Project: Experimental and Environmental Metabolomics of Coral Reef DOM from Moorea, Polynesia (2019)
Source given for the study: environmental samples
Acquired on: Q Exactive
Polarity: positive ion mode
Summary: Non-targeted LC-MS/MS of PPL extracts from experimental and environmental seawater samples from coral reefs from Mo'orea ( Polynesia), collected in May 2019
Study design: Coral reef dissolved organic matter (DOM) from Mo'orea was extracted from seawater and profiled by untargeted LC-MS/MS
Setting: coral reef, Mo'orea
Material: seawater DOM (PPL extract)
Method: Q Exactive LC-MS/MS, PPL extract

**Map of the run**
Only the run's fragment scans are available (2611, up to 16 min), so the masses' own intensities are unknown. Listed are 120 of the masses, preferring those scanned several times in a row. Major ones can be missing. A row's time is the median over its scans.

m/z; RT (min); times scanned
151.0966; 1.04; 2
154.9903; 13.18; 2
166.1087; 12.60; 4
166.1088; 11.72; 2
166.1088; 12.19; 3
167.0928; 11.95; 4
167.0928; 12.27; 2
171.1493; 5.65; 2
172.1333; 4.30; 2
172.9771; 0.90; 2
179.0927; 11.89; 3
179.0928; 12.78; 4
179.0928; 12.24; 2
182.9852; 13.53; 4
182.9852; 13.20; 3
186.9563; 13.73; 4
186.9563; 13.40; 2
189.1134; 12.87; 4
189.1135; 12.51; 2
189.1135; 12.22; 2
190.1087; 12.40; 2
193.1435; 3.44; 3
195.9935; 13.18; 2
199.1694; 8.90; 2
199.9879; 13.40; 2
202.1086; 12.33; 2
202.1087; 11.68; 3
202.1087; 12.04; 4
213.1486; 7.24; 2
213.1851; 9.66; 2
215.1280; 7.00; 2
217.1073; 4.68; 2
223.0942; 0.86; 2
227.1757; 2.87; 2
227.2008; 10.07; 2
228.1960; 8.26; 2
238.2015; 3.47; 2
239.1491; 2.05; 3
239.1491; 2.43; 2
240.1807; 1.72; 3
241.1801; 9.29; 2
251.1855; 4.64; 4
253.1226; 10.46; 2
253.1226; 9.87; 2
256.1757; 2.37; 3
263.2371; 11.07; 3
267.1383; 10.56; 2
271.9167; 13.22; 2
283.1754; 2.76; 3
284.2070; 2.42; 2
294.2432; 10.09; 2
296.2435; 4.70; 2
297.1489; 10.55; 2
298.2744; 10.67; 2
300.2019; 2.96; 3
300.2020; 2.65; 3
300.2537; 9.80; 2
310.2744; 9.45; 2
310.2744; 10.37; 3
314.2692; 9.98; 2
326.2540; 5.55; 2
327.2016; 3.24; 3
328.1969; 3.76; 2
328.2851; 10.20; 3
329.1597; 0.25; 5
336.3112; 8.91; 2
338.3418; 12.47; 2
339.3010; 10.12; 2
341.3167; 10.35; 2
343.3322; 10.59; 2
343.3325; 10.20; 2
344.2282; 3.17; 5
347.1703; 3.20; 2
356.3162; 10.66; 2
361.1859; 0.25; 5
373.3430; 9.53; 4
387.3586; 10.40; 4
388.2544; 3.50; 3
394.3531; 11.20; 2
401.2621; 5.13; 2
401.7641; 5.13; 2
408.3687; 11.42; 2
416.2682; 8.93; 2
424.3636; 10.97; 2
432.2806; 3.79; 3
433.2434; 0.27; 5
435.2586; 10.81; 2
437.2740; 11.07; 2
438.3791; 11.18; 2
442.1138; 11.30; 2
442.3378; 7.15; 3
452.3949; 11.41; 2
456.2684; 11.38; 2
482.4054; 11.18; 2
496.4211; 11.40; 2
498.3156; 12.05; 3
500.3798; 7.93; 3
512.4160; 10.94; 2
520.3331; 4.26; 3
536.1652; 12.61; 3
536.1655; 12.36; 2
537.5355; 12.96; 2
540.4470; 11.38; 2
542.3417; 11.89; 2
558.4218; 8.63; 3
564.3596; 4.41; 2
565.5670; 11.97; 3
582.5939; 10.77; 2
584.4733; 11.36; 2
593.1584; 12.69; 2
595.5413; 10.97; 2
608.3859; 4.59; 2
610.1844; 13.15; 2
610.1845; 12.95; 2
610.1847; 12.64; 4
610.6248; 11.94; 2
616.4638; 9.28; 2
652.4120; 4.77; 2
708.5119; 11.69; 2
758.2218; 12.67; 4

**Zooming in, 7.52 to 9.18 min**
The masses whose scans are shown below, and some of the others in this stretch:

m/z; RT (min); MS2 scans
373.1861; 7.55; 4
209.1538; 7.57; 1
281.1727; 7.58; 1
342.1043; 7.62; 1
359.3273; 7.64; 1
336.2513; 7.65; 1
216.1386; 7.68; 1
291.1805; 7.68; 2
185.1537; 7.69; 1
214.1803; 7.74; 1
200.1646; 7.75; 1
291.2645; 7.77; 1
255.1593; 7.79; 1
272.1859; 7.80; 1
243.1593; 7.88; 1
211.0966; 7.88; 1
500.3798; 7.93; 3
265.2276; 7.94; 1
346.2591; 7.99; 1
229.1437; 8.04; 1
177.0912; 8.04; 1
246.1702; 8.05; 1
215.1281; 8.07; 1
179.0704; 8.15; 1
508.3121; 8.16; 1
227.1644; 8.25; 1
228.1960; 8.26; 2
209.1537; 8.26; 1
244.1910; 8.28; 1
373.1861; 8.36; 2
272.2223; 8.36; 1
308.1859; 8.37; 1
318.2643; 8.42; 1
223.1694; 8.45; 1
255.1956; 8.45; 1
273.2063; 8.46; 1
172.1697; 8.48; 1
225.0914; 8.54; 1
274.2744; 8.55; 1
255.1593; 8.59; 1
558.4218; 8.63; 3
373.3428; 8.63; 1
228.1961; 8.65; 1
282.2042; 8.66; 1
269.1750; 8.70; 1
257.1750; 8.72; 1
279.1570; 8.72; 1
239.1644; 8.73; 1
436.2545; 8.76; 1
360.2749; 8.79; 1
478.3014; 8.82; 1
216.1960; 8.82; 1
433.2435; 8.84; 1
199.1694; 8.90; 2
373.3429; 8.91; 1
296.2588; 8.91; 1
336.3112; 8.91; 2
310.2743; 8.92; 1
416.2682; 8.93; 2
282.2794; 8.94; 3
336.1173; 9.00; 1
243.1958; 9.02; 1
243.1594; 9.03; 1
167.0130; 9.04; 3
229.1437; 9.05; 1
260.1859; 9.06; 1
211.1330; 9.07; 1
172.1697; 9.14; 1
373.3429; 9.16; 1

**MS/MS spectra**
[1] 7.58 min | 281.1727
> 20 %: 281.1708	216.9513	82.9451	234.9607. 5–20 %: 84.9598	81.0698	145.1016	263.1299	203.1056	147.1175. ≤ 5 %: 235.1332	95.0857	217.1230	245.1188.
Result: Small ions: 95.0857 C7H11+, 81.0698 C6H9+. No confident formula. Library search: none.

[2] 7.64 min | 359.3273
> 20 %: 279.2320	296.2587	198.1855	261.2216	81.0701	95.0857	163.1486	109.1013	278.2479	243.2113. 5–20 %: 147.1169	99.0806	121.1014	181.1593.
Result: Ion formula probably C20H43N2O3+. This spectrum alone may not be enough to confirm it.
Peaks: 81.0701 C6H9+; 95.0857 C7H11+; 99.0806 C6H11O+; 109.1013 C8H13+; 121.1014 C9H13+; 147.1169 C11H15+; 163.1486 C12H19+; 181.1593 C12H21O+; 198.1855 C12H24NO+; 278.2479 C18H32NO+; 296.2587 C18H34NO2+

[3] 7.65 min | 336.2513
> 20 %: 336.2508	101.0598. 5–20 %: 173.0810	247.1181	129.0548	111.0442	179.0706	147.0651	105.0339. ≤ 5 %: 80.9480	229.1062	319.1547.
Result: Composition C18H35NNaO3+; not identified further. Another ion of the same compound would help confirm this.
Peaks: 101.0598 C5H9O2+; 105.0339 C7H5O+; 111.0442 C6H7O2+; 129.0548 C6H9O3+; 336.2508 precursor

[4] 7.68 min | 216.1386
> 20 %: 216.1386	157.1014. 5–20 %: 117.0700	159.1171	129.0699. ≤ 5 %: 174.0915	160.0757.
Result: Composition C14H18NO+; not identified further.
Peaks: 117.0700 C9H9+; 129.0699 C10H9+; 157.1014 C12H13+; 159.1171 C12H15+; 160.0757 C10H10NO+; 174.0915 C11H12NO+; 216.1386 precursor

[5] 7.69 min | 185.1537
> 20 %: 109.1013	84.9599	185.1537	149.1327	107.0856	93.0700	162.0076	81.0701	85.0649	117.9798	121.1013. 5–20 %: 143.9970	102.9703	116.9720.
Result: Likely formula C11H20O2 ([M+H]+, ion C11H21O2+).
Peaks: 81.0701 C6H9+; 85.0649 C5H9O+; 93.0700 C7H9+; 107.0856 C8H11+; 109.1013 C8H13+; 121.1013 C9H13+; 149.1327 C11H17+; 185.1537 precursor

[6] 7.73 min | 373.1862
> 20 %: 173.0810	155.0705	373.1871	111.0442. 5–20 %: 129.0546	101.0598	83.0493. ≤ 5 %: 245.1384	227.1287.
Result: Likely formula C18H28O8 ([M+H]+, ion C18H29O8+).
Possible structures for C18H28O8 [M+H]+ (probability): 0.12 O=C1CCCCC(=O)OCCOC(=O)CCCCC(=O)OCCCCO1 (in silico); 0.03 O=C1CCCCC(=O)OCCCCOC(=O)CCC(=O)OCCCCO1 (in silico); 0.85 not listed
Peaks: 83.0493 C5H7O+; 101.0598 C5H9O2+; 111.0442 C6H7O2+; 129.0546 C6H9O3+; 155.0705 C8H11O3+; 173.0810 C8H13O4+; 227.1287 C12H19O4+; 245.1384 C12H21O5+; 373.1871 precursor

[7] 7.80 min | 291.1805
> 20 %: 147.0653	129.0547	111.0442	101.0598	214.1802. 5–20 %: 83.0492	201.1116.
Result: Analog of dibutyladipate (CCCCOC(=O)CCCCC(=O)OCCCC); mass difference +31.9898, +O2. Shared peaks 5, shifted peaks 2. That gives C14H26O6 ([M+H]+). Likely change: two more oxygens. The link is tentative.
Peaks: 83.0492 C5H7O+; 101.0598 C5H9O2+; 111.0442 C6H7O2+; 129.0547 C6H9O3+; 147.0653 C6H11O4+

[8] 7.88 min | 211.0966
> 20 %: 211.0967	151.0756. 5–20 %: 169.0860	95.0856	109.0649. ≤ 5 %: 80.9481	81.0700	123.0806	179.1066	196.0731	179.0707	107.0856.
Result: Likely formula C11H14O4 ([M+H]+, ion C11H15O4+).
Peaks: 81.0700 C6H9+; 95.0856 C7H11+; 107.0856 C8H11+; 109.0649 C7H9O+; 123.0806 C8H11O+; 151.0756 C9H11O2+; 169.0860 C9H13O3+; 179.0707 C10H11O3+; 211.0967 precursor

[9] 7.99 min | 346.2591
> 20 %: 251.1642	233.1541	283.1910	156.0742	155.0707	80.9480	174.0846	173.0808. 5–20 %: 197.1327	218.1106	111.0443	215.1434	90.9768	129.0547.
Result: Likely formula C18H32O5 ([M+NH4]+, ion C18H36NO5+).
Peaks: 111.0443 C6H7O2+; 129.0547 C6H9O3+; 155.0707 C8H11O3+; 173.0808 C8H13O4+; 215.1434 C15H19O+; 233.1541 C15H21O2+; 251.1642 C15H23O3+; 283.1910 C16H27O4+

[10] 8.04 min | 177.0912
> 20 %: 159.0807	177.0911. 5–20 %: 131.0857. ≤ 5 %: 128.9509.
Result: Composition C11H13O2+; not identified further.
Peaks: 131.0857 C10H11+; 159.0807 C11H11O+; 177.0911 precursor

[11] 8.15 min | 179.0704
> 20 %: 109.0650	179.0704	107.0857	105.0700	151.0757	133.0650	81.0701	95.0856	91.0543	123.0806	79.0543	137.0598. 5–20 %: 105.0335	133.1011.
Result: Composition C10H11O3+; not identified further.
Peaks: 79.0543 C6H7+; 81.0701 C6H9+; 91.0543 C7H7+; 95.0856 C7H11+; 105.0335 C7H5O+; 105.0700 C8H9+; 107.0857 C8H11+; 109.0650 C7H9O+; 123.0806 C8H11O+; 133.0650 C9H9O+; 137.0598 C8H9O2+; 151.0757 C9H11O2+; 179.0704 precursor

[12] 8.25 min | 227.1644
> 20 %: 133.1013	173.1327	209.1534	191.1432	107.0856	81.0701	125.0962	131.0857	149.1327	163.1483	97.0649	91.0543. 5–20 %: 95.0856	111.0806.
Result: Composition C13H23O3+; not identified further.
Peaks: 81.0701 C6H9+; 91.0543 C7H7+; 95.0856 C7H11+; 97.0649 C6H9O+; 107.0856 C8H11+; 111.0806 C7H11O+; 125.0962 C8H13O+; 131.0857 C10H11+; 133.1013 C10H13+; 149.1327 C11H17+; 163.1483 C12H19+; 173.1327 C13H17+; 191.1432 C13H19O+; 209.1534 C13H21O2+

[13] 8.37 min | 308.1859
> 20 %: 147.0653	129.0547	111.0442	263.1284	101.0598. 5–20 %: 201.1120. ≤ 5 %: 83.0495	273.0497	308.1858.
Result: Composition C17H26NO4+; not identified further.
Peaks: 83.0495 C5H7O+; 101.0598 C5H9O2+; 111.0442 C6H7O2+; 129.0547 C6H9O3+; 147.0653 C6H11O4+; 201.1120 C10H17O4+; 263.1284 C15H19O4+; 308.1858 precursor

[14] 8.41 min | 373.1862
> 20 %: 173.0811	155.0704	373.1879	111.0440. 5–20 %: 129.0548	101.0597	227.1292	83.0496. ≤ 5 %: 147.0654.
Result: Likely formula C18H28O8 ([M+H]+, ion C18H29O8+).
Possible structures for C18H28O8 [M+H]+ (probability): 0.12 O=C1CCCCC(=O)OCCOC(=O)CCCCC(=O)OCCCCO1 (in silico); 0.03 O=C1CCCCC(=O)OCCCCOC(=O)CCC(=O)OCCCCO1 (in silico); 0.85 not listed
Peaks: 83.0496 C5H7O+; 101.0597 C5H9O2+; 111.0440 C6H7O2+; 129.0548 C6H9O3+; 147.0654 C6H11O4+; 155.0704 C8H11O3+; 173.0811 C8H13O4+; 373.1879 precursor

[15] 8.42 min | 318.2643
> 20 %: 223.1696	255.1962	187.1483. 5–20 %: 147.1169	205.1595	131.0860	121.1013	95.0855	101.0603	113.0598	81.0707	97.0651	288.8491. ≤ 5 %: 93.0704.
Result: Composition C17H36NO4+; not identified further.
Peaks: 81.0707 C6H9+; 93.0704 C7H9+; 95.0855 C7H11+; 97.0651 C6H9O+; 101.0603 C5H9O2+; 113.0598 C6H9O2+; 121.1013 C9H13+; 131.0860 C10H11+; 147.1169 C11H15+; 187.1483 C14H19+; 205.1595 C14H21O+; 223.1696 C14H23O2+; 255.1962 C15H27O3+

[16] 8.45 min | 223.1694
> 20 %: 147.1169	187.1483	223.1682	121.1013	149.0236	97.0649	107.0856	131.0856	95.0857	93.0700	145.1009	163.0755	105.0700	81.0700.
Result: Composition C14H23O2+; not identified further.
Peaks: 81.0700 C6H9+; 93.0700 C7H9+; 95.0857 C7H11+; 97.0649 C6H9O+; 105.0700 C8H9+; 107.0856 C8H11+; 121.1013 C9H13+; 145.1009 C11H13+; 147.1169 C11H15+; 187.1483 C14H19+; 223.1682 precursor

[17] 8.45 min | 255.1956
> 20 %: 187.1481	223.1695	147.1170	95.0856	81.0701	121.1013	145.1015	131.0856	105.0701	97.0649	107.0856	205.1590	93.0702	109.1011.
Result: Composition C15H27O3+; not identified further.
Peaks: 81.0701 C6H9+; 93.0702 C7H9+; 95.0856 C7H11+; 97.0649 C6H9O+; 105.0701 C8H9+; 107.0856 C8H11+; 109.1011 C8H13+; 121.1013 C9H13+; 131.0856 C10H11+; 187.1481 C14H19+; 205.1590 C14H21O+; 223.1695 C14H23O2+

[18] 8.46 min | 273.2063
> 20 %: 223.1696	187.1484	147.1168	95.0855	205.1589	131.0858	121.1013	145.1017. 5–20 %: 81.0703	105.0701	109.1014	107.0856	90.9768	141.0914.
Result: Likely formula C15H28O4 ([M+H]+, ion C15H29O4+).
Peaks: 81.0703 C6H9+; 95.0855 C7H11+; 105.0701 C8H9+; 107.0856 C8H11+; 109.1014 C8H13+; 121.1013 C9H13+; 131.0858 C10H11+; 141.0914 C8H13O2+; 145.1017 C11H13+; 147.1168 C11H15+; 187.1484 C14H19+; 205.1589 C14H21O+; 223.1696 C14H23O2+

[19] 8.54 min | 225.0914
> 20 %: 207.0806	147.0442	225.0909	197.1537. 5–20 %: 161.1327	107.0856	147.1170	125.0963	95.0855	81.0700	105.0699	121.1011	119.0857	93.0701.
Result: Likely formula C15H12O2 ([M+H]+, ion C15H13O2+).
Peaks: 93.0701 C7H9+; 105.0699 C8H9+; 147.0442 C9H7O2+; 207.0806 C15H11O+; 225.0909 precursor

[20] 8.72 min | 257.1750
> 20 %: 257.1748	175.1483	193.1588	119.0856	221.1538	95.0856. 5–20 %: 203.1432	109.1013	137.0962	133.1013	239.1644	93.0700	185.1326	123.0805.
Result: Tentatively the lipid FA 14:2;O2 (C14H24O4, [M+H]+).
Peaks: 93.0700 C7H9+; 95.0856 C7H11+; 109.1013 C8H13+; 119.0856 C9H11+; 123.0805 C8H11O+; 133.1013 C10H13+; 137.0962 C9H13O+; 175.1483 C13H19+; 185.1326 C14H17+; 193.1588 C13H21O+; 203.1432 C14H19O+; 221.1538 C14H21O2+; 239.1644 C14H23O3+; 257.1748 precursor

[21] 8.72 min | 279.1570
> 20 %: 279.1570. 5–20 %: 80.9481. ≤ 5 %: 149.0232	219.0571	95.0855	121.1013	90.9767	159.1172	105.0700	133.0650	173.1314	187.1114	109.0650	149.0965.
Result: Appears at about the same time as scan 20, and together they fit one molecule, C14H24O4, as [M+H]+ there and [M+Na]+ here. So this ion is probably C14H24NaO4+.

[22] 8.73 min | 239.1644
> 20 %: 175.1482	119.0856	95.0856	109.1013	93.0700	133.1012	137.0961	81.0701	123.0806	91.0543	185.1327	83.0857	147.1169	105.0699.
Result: Appears at about the same time as scan 20, and together they fit one molecule, C14H24O4, as [M+H]+ there and [M+H-H2O]+ here. That would make the ion C14H23O3+.
Peaks: 81.0701 C6H9+; 83.0857 C6H11+; 91.0543 C7H7+; 93.0700 C7H9+; 95.0856 C7H11+; 105.0699 C8H9+; 109.1013 C8H13+; 119.0856 C9H11+; 123.0806 C8H11O+; 133.1012 C10H13+; 137.0961 C9H13O+; 147.1169 C11H15+; 175.1482 C13H19+; 185.1327 C14H17+

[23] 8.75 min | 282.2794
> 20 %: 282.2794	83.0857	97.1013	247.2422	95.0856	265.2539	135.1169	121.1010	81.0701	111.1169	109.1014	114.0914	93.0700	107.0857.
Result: Tentatively the lipid FA 18:1 amide (C18H35NO, [M+H]+).
Peaks: 81.0701 C6H9+; 83.0857 C6H11+; 93.0700 C7H9+; 95.0856 C7H11+; 97.1013 C7H13+; 107.0857 C8H11+; 109.1014 C8H13+; 111.1169 C8H15+; 114.0914 C6H12NO+; 121.1010 C9H13+; 135.1169 C10H15+; 247.2422 C18H31+; 282.2794 precursor

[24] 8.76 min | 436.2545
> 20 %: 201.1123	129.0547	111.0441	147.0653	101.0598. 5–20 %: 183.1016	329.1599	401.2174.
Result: [M+NH4]+ of C20H34O9; best candidate, uncertain: (AA-BD)2 linear, O=C(O)CCCCC(=O)OCCCCOC(=O)CCCCC(=O)OCCCCO.
Possible structures for C20H34O9 [M+NH4]+ (probability): 0.63 (AA-BD)2 linear, O=C(O)CCCCC(=O)OCCCCOC(=O)CCCCC(=O)OCCCCO; 0.37 not listed
Peaks: 101.0598 C5H9O2+; 111.0441 C6H7O2+; 129.0547 C6H9O3+; 147.0653 C6H11O4+; 183.1016 C10H15O3+; 201.1123 C10H17O4+; 401.2174 C20H33O8+

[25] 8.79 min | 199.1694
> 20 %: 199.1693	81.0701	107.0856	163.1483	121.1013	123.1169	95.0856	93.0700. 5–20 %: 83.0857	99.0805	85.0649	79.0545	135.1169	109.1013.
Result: Composition C12H23O2+; not identified further.
Peaks: 79.0545 C6H7+; 81.0701 C6H9+; 83.0857 C6H11+; 85.0649 C5H9O+; 93.0700 C7H9+; 95.0856 C7H11+; 99.0805 C6H11O+; 107.0856 C8H11+; 109.1013 C8H13+; 121.1013 C9H13+; 123.1169 C9H15+; 135.1169 C10H15+; 163.1483 C12H19+; 199.1693 precursor

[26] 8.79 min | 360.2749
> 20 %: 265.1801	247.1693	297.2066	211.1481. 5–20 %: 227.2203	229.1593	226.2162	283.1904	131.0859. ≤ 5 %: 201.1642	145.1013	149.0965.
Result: Likely formula C19H34O5 ([M+NH4]+, ion C19H38NO5+).
Peaks: 131.0859 C10H11+; 145.1013 C11H13+; 149.0965 C10H13O+; 226.2162 C14H28NO+; 229.1593 C16H21O+; 247.1693 C16H23O2+; 265.1801 C16H25O3+; 283.1904 C16H27O4+; 297.2066 C17H29O4+

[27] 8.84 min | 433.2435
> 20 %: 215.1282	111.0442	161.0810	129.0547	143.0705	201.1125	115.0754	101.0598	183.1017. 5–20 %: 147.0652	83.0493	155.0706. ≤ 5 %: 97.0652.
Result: Likely formula C21H36O9 ([M+H]+, ion C21H37O9+).
Peaks: 83.0493 C5H7O+; 97.0652 C6H9O+; 101.0598 C5H9O2+; 111.0442 C6H7O2+; 115.0754 C6H11O2+; 129.0547 C6H9O3+; 143.0705 C7H11O3+; 147.0652 C6H11O4+; 155.0706 C8H11O3+; 161.0810 C7H13O4+; 183.1017 C10H15O3+; 201.1125 C10H17O4+; 215.1282 C11H19O4+

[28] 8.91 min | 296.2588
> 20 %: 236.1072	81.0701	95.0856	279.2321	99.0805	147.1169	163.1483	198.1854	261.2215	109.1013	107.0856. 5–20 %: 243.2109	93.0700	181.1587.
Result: Composition C18H34NO2+; not identified further.
Peaks: 81.0701 C6H9+; 93.0700 C7H9+; 95.0856 C7H11+; 99.0805 C6H11O+; 107.0856 C8H11+; 109.1013 C8H13+; 147.1169 C11H15+; 163.1483 C12H19+; 181.1587 C12H21O+; 198.1854 C12H24NO+; 243.2109 C18H27+; 261.2215 C18H29O+; 279.2321 C18H31O2+

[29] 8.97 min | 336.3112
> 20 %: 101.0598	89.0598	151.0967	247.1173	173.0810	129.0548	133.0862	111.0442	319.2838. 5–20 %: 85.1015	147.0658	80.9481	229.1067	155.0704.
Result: Triethylene Glycol Monododecyl Ether, CCCCCCCCCCCCOCCOCCOCCO or a close isomer (C18H38O4, [M+NH4]+).
Possible structures for C18H38O4 [M+NH4]+ (probability): 0.47 Triethylene Glycol Monododecyl Ether, CCCCCCCCCCCCOCCOCCOCCO; 0.53 not listed
Peaks: 85.1015 C6H13+; 101.0598 C5H9O2+; 151.0967 C6H15O4+; 319.2838 C18H39O4+

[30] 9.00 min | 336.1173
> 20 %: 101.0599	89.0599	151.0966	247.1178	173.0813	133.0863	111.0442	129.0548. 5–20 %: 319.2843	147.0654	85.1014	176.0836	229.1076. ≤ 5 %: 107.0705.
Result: Small ions: 173.0813 C8H13O4+, 151.0966 C6H15O4+, 147.0654 C6H11O4+, 133.0863 C6H13O3+, 129.0548 C6H9O3+, 111.0442 C6H7O2+, 101.0599 C5H9O2+, 89.0599 C4H9O2+, 85.1014 C6H13+. Often a marker: 133.0863 (polyethylene glycol unit), 89.0599 (polyethylene glycol unit); isomers are possible. No confident formula. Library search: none.

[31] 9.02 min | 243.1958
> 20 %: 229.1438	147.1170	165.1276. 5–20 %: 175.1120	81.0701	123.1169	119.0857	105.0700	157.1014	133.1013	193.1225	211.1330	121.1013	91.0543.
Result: Ion formula probably C14H27O3+.
Peaks: 81.0701 C6H9+; 91.0543 C7H7+; 105.0700 C8H9+; 119.0857 C9H11+; 121.1013 C9H13+; 123.1169 C9H15+; 133.1013 C10H13+; 147.1170 C11H15+; 165.1276 C11H17O+

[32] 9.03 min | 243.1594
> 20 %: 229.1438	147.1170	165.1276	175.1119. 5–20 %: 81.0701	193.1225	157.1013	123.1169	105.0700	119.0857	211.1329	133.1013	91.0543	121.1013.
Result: Tentatively the lipid FA 12:2;O2 methyl ester (C13H22O4, [M+H]+).
Peaks: 81.0701 C6H9+; 91.0543 C7H7+; 105.0700 C8H9+; 119.0857 C9H11+; 121.1013 C9H13+; 123.1169 C9H15+; 133.1013 C10H13+; 147.1170 C11H15+; 157.1013 C12H13+; 165.1276 C11H17O+; 175.1119 C12H15O+; 193.1225 C12H17O2+; 211.1329 C12H19O3+; 229.1438 C12H21O4+

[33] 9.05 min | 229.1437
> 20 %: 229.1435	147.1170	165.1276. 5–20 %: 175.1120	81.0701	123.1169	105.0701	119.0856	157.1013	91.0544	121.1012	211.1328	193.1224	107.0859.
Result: [M+H]+ of C12H20O4. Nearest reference: FA 12:2;O2; the fit is partial.
Peaks: 81.0701 C6H9+; 91.0544 C7H7+; 105.0701 C8H9+; 107.0859 C8H11+; 119.0856 C9H11+; 121.1012 C9H13+; 123.1169 C9H15+; 147.1170 C11H15+; 157.1013 C12H13+; 165.1276 C11H17O+; 175.1120 C12H15O+; 193.1224 C12H17O2+; 229.1435 precursor

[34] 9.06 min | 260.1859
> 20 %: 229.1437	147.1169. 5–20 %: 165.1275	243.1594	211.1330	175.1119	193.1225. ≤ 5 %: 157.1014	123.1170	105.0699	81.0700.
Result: Comes out with scan 32, and the two masses fit one molecule, C13H22O4, as [M+H]+ there and [M+NH4]+ here. The ion is then C13H26NO4+.
Peaks: 81.0700 C6H9+; 105.0699 C8H9+; 123.1170 C9H15+; 147.1169 C11H15+; 157.1014 C12H13+; 165.1275 C11H17O+; 175.1119 C12H15O+; 193.1225 C12H17O2+; 211.1330 C12H19O3+; 229.1437 C12H21O4+; 243.1594 C13H23O4+

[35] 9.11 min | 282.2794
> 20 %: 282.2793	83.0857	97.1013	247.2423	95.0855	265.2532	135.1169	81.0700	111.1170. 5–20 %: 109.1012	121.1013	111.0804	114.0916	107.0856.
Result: Tentatively the lipid FA 18:1 amide (C18H35NO, [M+H]+).
Peaks: 81.0700 C6H9+; 83.0857 C6H11+; 95.0855 C7H11+; 97.1013 C7H13+; 107.0856 C8H11+; 109.1012 C8H13+; 111.0804 C7H11O+; 111.1170 C8H15+; 114.0916 C6H12NO+; 121.1013 C9H13+; 135.1169 C10H15+; 247.2423 C18H31+; 265.2532 C18H33O+; 282.2793 precursor

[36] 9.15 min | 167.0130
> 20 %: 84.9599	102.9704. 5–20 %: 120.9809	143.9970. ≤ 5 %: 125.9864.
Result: Reads as inorganic or metal-containing ion.

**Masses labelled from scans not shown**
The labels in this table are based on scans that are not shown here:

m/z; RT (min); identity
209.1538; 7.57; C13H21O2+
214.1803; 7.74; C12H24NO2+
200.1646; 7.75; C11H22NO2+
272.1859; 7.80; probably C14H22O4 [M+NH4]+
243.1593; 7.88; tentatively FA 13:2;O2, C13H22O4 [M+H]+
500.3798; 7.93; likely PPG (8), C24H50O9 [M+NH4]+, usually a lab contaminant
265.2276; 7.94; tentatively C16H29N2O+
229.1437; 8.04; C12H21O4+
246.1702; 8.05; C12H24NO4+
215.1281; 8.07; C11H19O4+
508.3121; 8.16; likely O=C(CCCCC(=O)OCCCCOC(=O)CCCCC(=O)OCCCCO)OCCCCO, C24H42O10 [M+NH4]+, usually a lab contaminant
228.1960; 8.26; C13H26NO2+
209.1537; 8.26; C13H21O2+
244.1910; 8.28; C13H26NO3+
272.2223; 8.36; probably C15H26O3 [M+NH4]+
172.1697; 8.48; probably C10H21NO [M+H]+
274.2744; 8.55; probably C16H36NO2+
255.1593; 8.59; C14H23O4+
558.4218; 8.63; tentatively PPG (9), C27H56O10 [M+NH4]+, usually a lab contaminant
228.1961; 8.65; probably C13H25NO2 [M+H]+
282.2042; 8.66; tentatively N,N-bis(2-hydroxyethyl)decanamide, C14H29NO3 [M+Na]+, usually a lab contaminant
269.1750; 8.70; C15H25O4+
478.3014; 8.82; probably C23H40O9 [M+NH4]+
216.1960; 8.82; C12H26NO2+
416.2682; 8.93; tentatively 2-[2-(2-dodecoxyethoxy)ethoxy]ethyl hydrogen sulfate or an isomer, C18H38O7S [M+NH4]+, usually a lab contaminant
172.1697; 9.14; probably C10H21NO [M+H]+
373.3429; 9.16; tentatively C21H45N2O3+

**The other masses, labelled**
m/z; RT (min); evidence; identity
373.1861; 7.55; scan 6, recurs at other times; probably C18H28O8 [M+H]+ (perhaps background, or a peak's tail)
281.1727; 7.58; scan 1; unknown
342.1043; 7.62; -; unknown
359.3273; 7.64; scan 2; tentatively C20H43N2O3+
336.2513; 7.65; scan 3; probably C18H35NNaO3+
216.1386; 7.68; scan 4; C14H18NO+
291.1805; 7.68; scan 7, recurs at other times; probably C14H26O6 [M+H]+ (perhaps background, or a peak's tail)
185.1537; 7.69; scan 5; probably C11H20O2 [M+H]+
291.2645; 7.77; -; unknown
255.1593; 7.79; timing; probably [M+H]+ of the molecule that gives 272.1859 (C14H22O4)
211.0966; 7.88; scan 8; probably C11H14O4 [M+H]+
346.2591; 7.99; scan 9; probably C18H32O5 [M+NH4]+
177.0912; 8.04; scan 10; C11H13O2+
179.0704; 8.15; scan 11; C10H11O3+
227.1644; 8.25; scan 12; C13H23O3+
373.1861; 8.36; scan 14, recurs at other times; probably C18H28O8 [M+H]+ (perhaps background, or a peak's tail)
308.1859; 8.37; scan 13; C17H26NO4+
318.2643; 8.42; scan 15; C17H36NO4+
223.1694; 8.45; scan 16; C14H23O2+
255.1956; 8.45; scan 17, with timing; probably [M+H-H2O]+ of the molecule that gives 273.2063 (C15H28O4)
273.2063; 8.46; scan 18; probably C15H28O4 [M+H]+
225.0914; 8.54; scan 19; probably C15H12O2 [M+H]+
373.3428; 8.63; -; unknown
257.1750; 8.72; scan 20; tentatively FA 14:2;O2, C14H24O4 [M+H]+
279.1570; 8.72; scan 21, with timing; probably [M+Na]+ of the molecule that gives 257.1750 (tentatively FA 14:2;O2)
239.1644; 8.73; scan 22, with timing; probably [M+H-H2O]+ of the molecule that gives 257.1750 (tentatively FA 14:2;O2)
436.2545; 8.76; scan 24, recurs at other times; tentatively (AA-BD)2 linear, C20H34O9 [M+NH4]+, usually a lab contaminant (perhaps background, or a peak's tail)
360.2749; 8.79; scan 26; probably C19H34O5 [M+NH4]+
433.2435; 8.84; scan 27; probably C21H36O9 [M+H]+
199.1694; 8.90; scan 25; C12H23O2+
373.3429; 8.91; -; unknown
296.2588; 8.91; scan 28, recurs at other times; C18H34NO2+ (perhaps background, or a peak's tail)
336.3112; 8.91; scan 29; Triethylene Glycol Monododecyl Ether or an isomer, C18H38O4 [M+NH4]+, usually a lab contaminant
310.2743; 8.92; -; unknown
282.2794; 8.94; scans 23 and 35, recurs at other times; tentatively FA 18:1 amide, C18H35NO [M+H]+, usually a lab contaminant (perhaps background, or a peak's tail)
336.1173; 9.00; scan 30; unknown
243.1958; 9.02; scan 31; tentatively C14H27O3+
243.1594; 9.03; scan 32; tentatively FA 12:2;O2 methyl ester, C13H22O4 [M+H]+
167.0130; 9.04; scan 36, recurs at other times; probably an inorganic or metal-containing ion (perhaps background, or a peak's tail)
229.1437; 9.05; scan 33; tentatively FA 12:2;O2 or an isomer, C12H20O4 [M+H]+
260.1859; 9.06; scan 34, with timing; probably [M+NH4]+ of the molecule that gives 243.1594 (tentatively FA 12:2;O2 methyl ester)
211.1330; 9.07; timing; probably [M+H-H2O]+ of the molecule that gives 229.1437 (tentatively FA 12:2;O2 or an isomer)

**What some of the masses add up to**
- At 7.80 min, 2 masses probably come from one molecule, C14H22O4: 272.1859 [M+NH4]+ and 255.1593 [M+H]+.
- At 8.46 min, 2 masses probably come from one molecule, C15H28O4: 273.2063 [M+H]+ and 255.1956 [M+H-H2O]+.
- At 8.72 min, 3 masses probably come from one molecule, tentatively FA 14:2;O2 (C14H24O4): 257.1750 [M+H]+, 279.1570 [M+Na]+ and 239.1644 [M+H-H2O]+.
- At 9.03 min, 2 masses probably come from one molecule, tentatively FA 12:2;O2 methyl ester (C13H22O4): 243.1594 [M+H]+ and 260.1859 [M+NH4]+.
- At 9.05 min, 2 masses probably come from one molecule, tentatively FA 12:2;O2 or an isomer (C12H20O4): 229.1437 [M+H]+ and 211.1330 [M+H-H2O]+.